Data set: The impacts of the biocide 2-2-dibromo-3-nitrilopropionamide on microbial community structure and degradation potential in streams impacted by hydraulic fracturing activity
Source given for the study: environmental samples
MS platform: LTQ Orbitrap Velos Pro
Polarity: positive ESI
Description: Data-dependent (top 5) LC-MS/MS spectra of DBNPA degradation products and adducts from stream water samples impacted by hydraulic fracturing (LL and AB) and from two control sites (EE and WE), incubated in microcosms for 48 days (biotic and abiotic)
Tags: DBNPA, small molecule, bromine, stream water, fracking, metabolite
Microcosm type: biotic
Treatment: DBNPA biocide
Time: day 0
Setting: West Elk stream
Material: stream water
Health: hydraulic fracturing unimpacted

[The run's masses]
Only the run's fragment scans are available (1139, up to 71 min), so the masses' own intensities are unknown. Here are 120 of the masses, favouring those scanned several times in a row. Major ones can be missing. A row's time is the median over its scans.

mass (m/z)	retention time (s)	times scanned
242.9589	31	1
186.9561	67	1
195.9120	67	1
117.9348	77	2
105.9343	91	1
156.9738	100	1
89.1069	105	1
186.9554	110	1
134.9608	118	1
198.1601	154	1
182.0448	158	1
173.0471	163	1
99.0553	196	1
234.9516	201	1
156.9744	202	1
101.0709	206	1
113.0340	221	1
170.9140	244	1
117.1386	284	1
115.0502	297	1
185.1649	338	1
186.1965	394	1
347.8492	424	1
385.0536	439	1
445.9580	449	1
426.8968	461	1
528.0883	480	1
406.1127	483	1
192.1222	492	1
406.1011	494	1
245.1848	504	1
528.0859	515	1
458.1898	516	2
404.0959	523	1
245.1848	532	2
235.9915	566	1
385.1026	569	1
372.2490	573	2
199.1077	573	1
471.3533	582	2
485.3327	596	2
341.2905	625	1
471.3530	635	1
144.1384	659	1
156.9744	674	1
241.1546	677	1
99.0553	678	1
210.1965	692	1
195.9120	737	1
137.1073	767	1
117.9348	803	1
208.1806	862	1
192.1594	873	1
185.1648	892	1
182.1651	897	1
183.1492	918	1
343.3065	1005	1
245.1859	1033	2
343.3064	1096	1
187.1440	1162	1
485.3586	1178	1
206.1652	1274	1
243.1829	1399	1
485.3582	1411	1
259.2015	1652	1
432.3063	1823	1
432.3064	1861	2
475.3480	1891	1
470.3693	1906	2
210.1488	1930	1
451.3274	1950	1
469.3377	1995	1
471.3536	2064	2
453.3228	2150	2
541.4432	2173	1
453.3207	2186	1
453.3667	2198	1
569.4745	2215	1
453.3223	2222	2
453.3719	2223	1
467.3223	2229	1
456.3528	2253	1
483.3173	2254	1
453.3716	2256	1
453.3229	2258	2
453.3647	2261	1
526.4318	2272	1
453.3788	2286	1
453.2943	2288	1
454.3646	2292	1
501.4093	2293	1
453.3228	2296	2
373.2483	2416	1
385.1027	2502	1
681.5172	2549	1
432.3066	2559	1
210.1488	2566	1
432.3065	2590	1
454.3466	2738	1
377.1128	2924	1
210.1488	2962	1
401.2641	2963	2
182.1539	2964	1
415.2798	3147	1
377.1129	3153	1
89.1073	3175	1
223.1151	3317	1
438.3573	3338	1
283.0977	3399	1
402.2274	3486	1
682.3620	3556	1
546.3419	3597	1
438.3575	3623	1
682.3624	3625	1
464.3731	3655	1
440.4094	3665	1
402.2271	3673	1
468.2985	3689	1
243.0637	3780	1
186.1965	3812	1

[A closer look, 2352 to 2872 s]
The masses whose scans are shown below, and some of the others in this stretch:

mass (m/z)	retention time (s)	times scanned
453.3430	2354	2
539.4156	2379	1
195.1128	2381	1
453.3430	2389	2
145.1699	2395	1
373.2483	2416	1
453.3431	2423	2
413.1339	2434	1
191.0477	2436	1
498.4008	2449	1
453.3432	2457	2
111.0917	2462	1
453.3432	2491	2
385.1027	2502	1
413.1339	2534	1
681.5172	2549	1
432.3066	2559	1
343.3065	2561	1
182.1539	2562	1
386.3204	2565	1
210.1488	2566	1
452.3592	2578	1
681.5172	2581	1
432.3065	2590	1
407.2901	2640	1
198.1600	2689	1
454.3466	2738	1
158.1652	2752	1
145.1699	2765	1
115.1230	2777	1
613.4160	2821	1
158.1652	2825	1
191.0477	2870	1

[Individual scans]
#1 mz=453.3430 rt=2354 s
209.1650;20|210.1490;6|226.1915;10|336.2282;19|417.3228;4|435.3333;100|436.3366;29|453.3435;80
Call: [M+H]+ of C24H44N4O4; best candidate, uncertain: O=C1CCCCC(=O)NCCCCCCNC(=O)CCCCC(=O)NCCCCCCN1.
Fragment ions:
  453.3435 precursor
  435.3333 C24H43N4O3+ (H2O lost)
  417.3228 C24H41N4O2+ (2 H2O lost)
  336.2282 C18H30N3O3+
  226.1915 C12H24N3O+
  210.1490 C12H20NO2+
  209.1650 C12H21N2O+
Candidates for C24H44N4O4 [M+H]+, with the chance of each:
  O=C1CCCCC(=O)NCCCCCCNC(=O)CCCCC(=O)NCCCCCCN1 (0.65)
  O=C1CCCCCNC(=O)CCCCCNC(=O)CCCCCNC(=O)CCCCCN1 (0.08)
  not listed (0.27)

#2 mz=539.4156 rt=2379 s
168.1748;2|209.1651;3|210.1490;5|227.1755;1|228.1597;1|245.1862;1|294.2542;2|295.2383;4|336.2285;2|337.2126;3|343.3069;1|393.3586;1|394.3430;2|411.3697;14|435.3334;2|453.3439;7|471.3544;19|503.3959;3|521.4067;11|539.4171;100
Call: C29H55N4O5+; most likely C29H54N4O5 as [M+H]+. No structure assigned.
Fragment ions:
  539.4171 precursor
  521.4067 C29H53N4O4+ (H2O lost)
  503.3959 C29H51N4O3+ (2 H2O lost)
  471.3544 C24H47N4O5+ (C5H8 lost)
  453.3439 C24H45N4O4+ (C5H10O lost)
  435.3334 C24H43N4O3+
  411.3697 C23H47N4O2+
  394.3430 C23H44N3O2+
  393.3586 C23H45N4O+
  343.3069 C18H39N4O2+
  337.2126 C18H29N2O4+
  336.2285 C18H30N3O3+
  295.2383 C17H31N2O2+
  294.2542 C17H32N3O+
  245.1862 C12H25N2O3+
  228.1597 C12H22NO3+
  227.1755 C12H23N2O2+
  210.1490 C12H20NO2+
  209.1651 C12H21N2O+
  168.1748 C11H22N+

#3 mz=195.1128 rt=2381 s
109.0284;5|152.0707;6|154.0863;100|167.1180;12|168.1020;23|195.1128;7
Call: Composition C10H15N2O2+; not identified further.
Fragment ions:
  195.1128 precursor
  168.1020 C9H14NO2+ (HCN lost)
  167.1180 C9H15N2O+ (CO lost)
  154.0863 C8H12NO2+ (C2H3N lost)
  152.0707 C8H10NO2+ (C2H5N lost)
  109.0284 C6H5O2+ (C4H10N2 lost)

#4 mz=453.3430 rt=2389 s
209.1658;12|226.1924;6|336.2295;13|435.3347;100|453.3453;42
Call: [M+H]+ of C24H44N4O4; best candidate, uncertain: O=C1CCCCC(=O)NCCCCCCNC(=O)CCCCC(=O)NCCCCCCN1.
Fragment ions:
  453.3453 precursor
  435.3347 C24H43N4O3+ (H2O lost)
  226.1924 C12H24N3O+
  209.1658 C12H21N2O+
Candidates for C24H44N4O4 [M+H]+, with the chance of each:
  O=C1CCCCC(=O)NCCCCCCNC(=O)CCCCC(=O)NCCCCCCN1 (0.64)
  O=C1CCCCCNC(=O)CCCCCNC(=O)CCCCCNC(=O)CCCCCN1 (0.08)
  not listed (0.28)

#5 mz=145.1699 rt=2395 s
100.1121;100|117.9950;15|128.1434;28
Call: Best ion formula, uncertain: C8H21N2+. The call may need more than this one scan.
Fragment ions:
  128.1434 C8H18N+ (NH3 lost)
  100.1121 C6H14N+ (C2H7N lost)

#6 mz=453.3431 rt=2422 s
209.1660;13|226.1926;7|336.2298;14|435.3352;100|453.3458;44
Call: [M+H]+ of C24H44N4O4; best candidate, uncertain: O=C1CCCCC(=O)NCCCCCCNC(=O)CCCCC(=O)NCCCCCCN1. Likely class: Lactams.
Fragment ions:
  453.3458 precursor
  435.3352 C24H43N4O3+ (H2O lost)
  209.1660 C12H21N2O+
Candidates for C24H44N4O4 [M+H]+, with the chance of each:
  O=C1CCCCC(=O)NCCCCCCNC(=O)CCCCC(=O)NCCCCCCN1 (0.65)
  O=C1CCCCCNC(=O)CCCCCNC(=O)CCCCCNC(=O)CCCCCN1 (0.08)
  not listed (0.27)

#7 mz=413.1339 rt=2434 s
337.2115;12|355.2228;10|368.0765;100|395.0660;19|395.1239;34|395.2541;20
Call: Neutral losses: H2O to 395.1239, C2H7N to 368.0765. Formula candidates: C21H21N2O7+ 0.69. Top candidate: [M+H]+ of C21H20N2O7. If C21H21N2O7+: fragments: 395.1239 C21H19N2O6+, 368.0765 C19H14NO7+.

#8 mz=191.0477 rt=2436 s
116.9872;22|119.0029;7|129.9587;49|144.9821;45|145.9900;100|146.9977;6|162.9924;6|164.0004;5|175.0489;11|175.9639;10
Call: Likely metal adduct ion.

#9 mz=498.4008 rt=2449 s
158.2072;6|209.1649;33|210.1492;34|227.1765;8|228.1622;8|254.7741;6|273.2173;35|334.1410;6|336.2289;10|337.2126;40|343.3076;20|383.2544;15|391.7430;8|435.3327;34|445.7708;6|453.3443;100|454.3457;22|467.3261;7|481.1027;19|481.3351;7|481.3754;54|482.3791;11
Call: Neutral losses: NH3 to 481.3754, C2H7N to 453.3443.

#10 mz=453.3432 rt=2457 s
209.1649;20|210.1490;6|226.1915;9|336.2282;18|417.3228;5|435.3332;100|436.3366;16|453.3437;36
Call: [M+H]+ of C24H44N4O4; best candidate, uncertain: O=C1CCCCC(=O)NCCCCCCNC(=O)CCCCC(=O)NCCCCCCN1.
Fragment ions:
  453.3437 precursor
  435.3332 C24H43N4O3+ (H2O lost)
  417.3228 C24H41N4O2+ (2 H2O lost)
  336.2282 C18H30N3O3+
  226.1915 C12H24N3O+
  210.1490 C12H20NO2+
  209.1649 C12H21N2O+
Candidates for C24H44N4O4 [M+H]+, with the chance of each:
  O=C1CCCCC(=O)NCCCCCCNC(=O)CCCCC(=O)NCCCCCCN1 (0.65)
  O=C1CCCCCNC(=O)CCCCCNC(=O)CCCCCNC(=O)CCCCCN1 (0.08)
  not listed (0.27)

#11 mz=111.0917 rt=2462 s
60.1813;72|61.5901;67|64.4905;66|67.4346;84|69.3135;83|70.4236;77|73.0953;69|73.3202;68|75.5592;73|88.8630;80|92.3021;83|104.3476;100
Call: Best ion formula, uncertain: C6H11N2+. May be an in-source fragment. Some main peaks are unassigned, so the spectrum may be mixed.

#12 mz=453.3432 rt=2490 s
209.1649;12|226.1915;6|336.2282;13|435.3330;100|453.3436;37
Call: [M+H]+ of C24H44N4O4; best candidate, uncertain: O=C1CCCCC(=O)NCCCCCCNC(=O)CCCCC(=O)NCCCCCCN1.
Fragment ions:
  453.3436 precursor
  435.3330 C24H43N4O3+ (H2O lost)
  336.2282 C18H30N3O3+
  226.1915 C12H24N3O+
  209.1649 C12H21N2O+
Candidates for C24H44N4O4 [M+H]+, with the chance of each:
  O=C1CCCCC(=O)NCCCCCCNC(=O)CCCCC(=O)NCCCCCCN1 (0.64)
  O=C1CCCCCNC(=O)CCCCCNC(=O)CCCCCNC(=O)CCCCCN1 (0.08)
  not listed (0.28)

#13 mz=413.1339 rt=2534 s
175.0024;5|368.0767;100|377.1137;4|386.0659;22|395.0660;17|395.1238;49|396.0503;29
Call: Neutral losses: H2O to 395.1238, C2H7N to 368.0767. Formula candidates: C21H21N2O7+ 0.68. Top candidate: [M+H]+ of C21H20N2O7. If C21H21N2O7+: fragment formulas: 395.1238 C21H19N2O6+, 377.1137 C21H17N2O5+, 368.0767 C19H14NO7+.

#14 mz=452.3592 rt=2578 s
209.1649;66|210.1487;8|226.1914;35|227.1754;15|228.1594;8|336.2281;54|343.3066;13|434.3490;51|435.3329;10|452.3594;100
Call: C24H46N5O3+; most likely C24H45N5O3 as [M+H]+. No structure assigned.
Fragment ions:
  452.3594 precursor
  435.3329 C24H43N4O3+ (NH3 lost)
  434.3490 C24H44N5O2+ (H2O lost)
  343.3066 C18H39N4O2+
  336.2281 C18H30N3O3+
  228.1594 C12H22NO3+
  227.1754 C12H23N2O2+
  226.1914 C12H24N3O+
  210.1487 C12H20NO2+
  209.1649 C12H21N2O+

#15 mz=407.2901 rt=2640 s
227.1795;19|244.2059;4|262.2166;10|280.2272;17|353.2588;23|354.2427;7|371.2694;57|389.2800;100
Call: C23H39N2O4+; most likely C23H38N2O4 as [M+H]+. No structure assigned.
Fragment ions:
  389.2800 C23H37N2O3+ (H2O lost)
  371.2694 C23H35N2O2+ (2 H2O lost)
  354.2427 C23H32NO2+ (2 H2O + NH3 lost)
  353.2588 C23H33N2O+ (3 H2O lost)
  280.2272 C17H30NO2+
  262.2166 C17H28NO+
  244.2059 C17H26N+
  227.1795 C17H23+

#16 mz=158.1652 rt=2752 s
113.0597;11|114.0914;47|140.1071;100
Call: Best ion formula, uncertain: C8H20N3+. The call may need more than this one scan. Some main peaks are unassigned, so the spectrum may be mixed.

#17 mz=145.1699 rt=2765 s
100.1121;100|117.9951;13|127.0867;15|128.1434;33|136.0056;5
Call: Best ion formula, uncertain: C8H21N2+. The call may need more than this one scan.
Fragment ions:
  128.1434 C8H18N+ (NH3 lost)
  100.1121 C6H14N+ (C2H7N lost)

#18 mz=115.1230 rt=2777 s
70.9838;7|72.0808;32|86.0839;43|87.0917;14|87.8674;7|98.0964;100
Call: C6H15N2+; most likely C6H14N2 as [M+H]+. No structure assigned.
Fragment ions:
  98.0964 C6H12N+ (NH3 lost)
  87.0917 C4H11N2+ (C2H4 lost)
  72.0808 C4H10N+ (C2H5N lost)

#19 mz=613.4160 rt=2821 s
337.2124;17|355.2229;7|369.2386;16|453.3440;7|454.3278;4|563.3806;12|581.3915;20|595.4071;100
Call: C31H57N4O8+; most likely C31H56N4O8 as [M+H]+. No structure assigned.
Fragment ions:
  595.4071 C31H55N4O7+ (H2O lost)
  581.3915 C30H53N4O7+ (CH4O lost)
  563.3806 C30H51N4O6+
  454.3278 C24H44N3O5+
  369.2386 C19H33N2O5+
  355.2229 C18H31N2O5+
  337.2124 C18H29N2O4+
Candidates for C31H56N4O8 [M+H]+, with the chance of each:
  COC(=O)CCCCC(=O)NCCCCCCNC(=O)CCCCC(=O)NCCCCCCNC(=O)CCCCC(=O)O (in silico) (0.16)
  not listed (0.84)

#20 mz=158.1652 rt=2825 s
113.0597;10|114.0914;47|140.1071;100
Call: Best ion formula, uncertain: C8H20N3+. The call may need more than this one scan. Some main peaks are unassigned, so the spectrum may be mixed.

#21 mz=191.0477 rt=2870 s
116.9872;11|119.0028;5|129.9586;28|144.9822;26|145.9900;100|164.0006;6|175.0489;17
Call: Likely metal adduct ion.

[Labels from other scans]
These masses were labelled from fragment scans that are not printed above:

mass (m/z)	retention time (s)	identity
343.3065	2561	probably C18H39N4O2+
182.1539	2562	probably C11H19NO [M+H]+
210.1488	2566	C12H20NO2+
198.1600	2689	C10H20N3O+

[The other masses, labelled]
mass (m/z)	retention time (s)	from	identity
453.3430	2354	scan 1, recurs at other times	tentatively O=C1CCCCC(=O)NCCCCCCNC(=O)CCCCC(=O)NCCCCCCN1, C24H44N4O4 [M+H]+, usually a lab contaminant (perhaps background, or a peak's tail)
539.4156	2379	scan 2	probably C29H54N4O5 [M+H]+
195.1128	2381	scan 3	C10H15N2O2+
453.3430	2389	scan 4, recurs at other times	tentatively O=C1CCCCC(=O)NCCCCCCNC(=O)CCCCC(=O)NCCCCCCN1, C24H44N4O4 [M+H]+, usually a lab contaminant (perhaps background, or a peak's tail)
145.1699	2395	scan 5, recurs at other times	tentatively C8H21N2+ (perhaps background, or a peak's tail)
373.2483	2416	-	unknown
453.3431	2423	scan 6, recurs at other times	tentatively O=C1CCCCC(=O)NCCCCCCNC(=O)CCCCC(=O)NCCCCCCN1, C24H44N4O4 [M+H]+, usually a lab contaminant (perhaps background, or a peak's tail)
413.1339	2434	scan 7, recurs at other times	unknown (perhaps background, or a peak's tail)
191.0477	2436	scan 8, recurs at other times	probably a metal adduct ion (perhaps background, or a peak's tail)
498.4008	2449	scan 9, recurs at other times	unknown (perhaps background, or a peak's tail)
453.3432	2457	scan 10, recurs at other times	tentatively O=C1CCCCC(=O)NCCCCCCNC(=O)CCCCC(=O)NCCCCCCN1, C24H44N4O4 [M+H]+, usually a lab contaminant (perhaps background, or a peak's tail)
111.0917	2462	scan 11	tentatively C6H11N2+ (the spectrum may be mixed)
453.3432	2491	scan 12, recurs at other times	tentatively O=C1CCCCC(=O)NCCCCCCNC(=O)CCCCC(=O)NCCCCCCN1, C24H44N4O4 [M+H]+, usually a lab contaminant (perhaps background, or a peak's tail)
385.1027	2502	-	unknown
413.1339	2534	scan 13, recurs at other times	unknown (perhaps background, or a peak's tail)
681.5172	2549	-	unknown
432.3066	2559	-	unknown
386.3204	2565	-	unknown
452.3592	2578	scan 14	probably C24H45N5O3 [M+H]+
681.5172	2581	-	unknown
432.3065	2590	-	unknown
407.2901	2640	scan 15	probably C23H38N2O4 [M+H]+
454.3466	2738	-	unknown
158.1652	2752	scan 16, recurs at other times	tentatively C8H20N3+ (the spectrum may be mixed) (perhaps background, or a peak's tail)
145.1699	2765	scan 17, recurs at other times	tentatively C8H21N2+ (perhaps background, or a peak's tail)
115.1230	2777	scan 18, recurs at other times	probably C6H14N2 [M+H]+ (perhaps background, or a peak's tail)
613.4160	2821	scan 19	probably C31H56N4O8 [M+H]+
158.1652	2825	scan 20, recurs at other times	tentatively C8H20N3+ (the spectrum may be mixed) (perhaps background, or a peak's tail)
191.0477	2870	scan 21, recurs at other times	probably a metal adduct ion (perhaps background, or a peak's tail)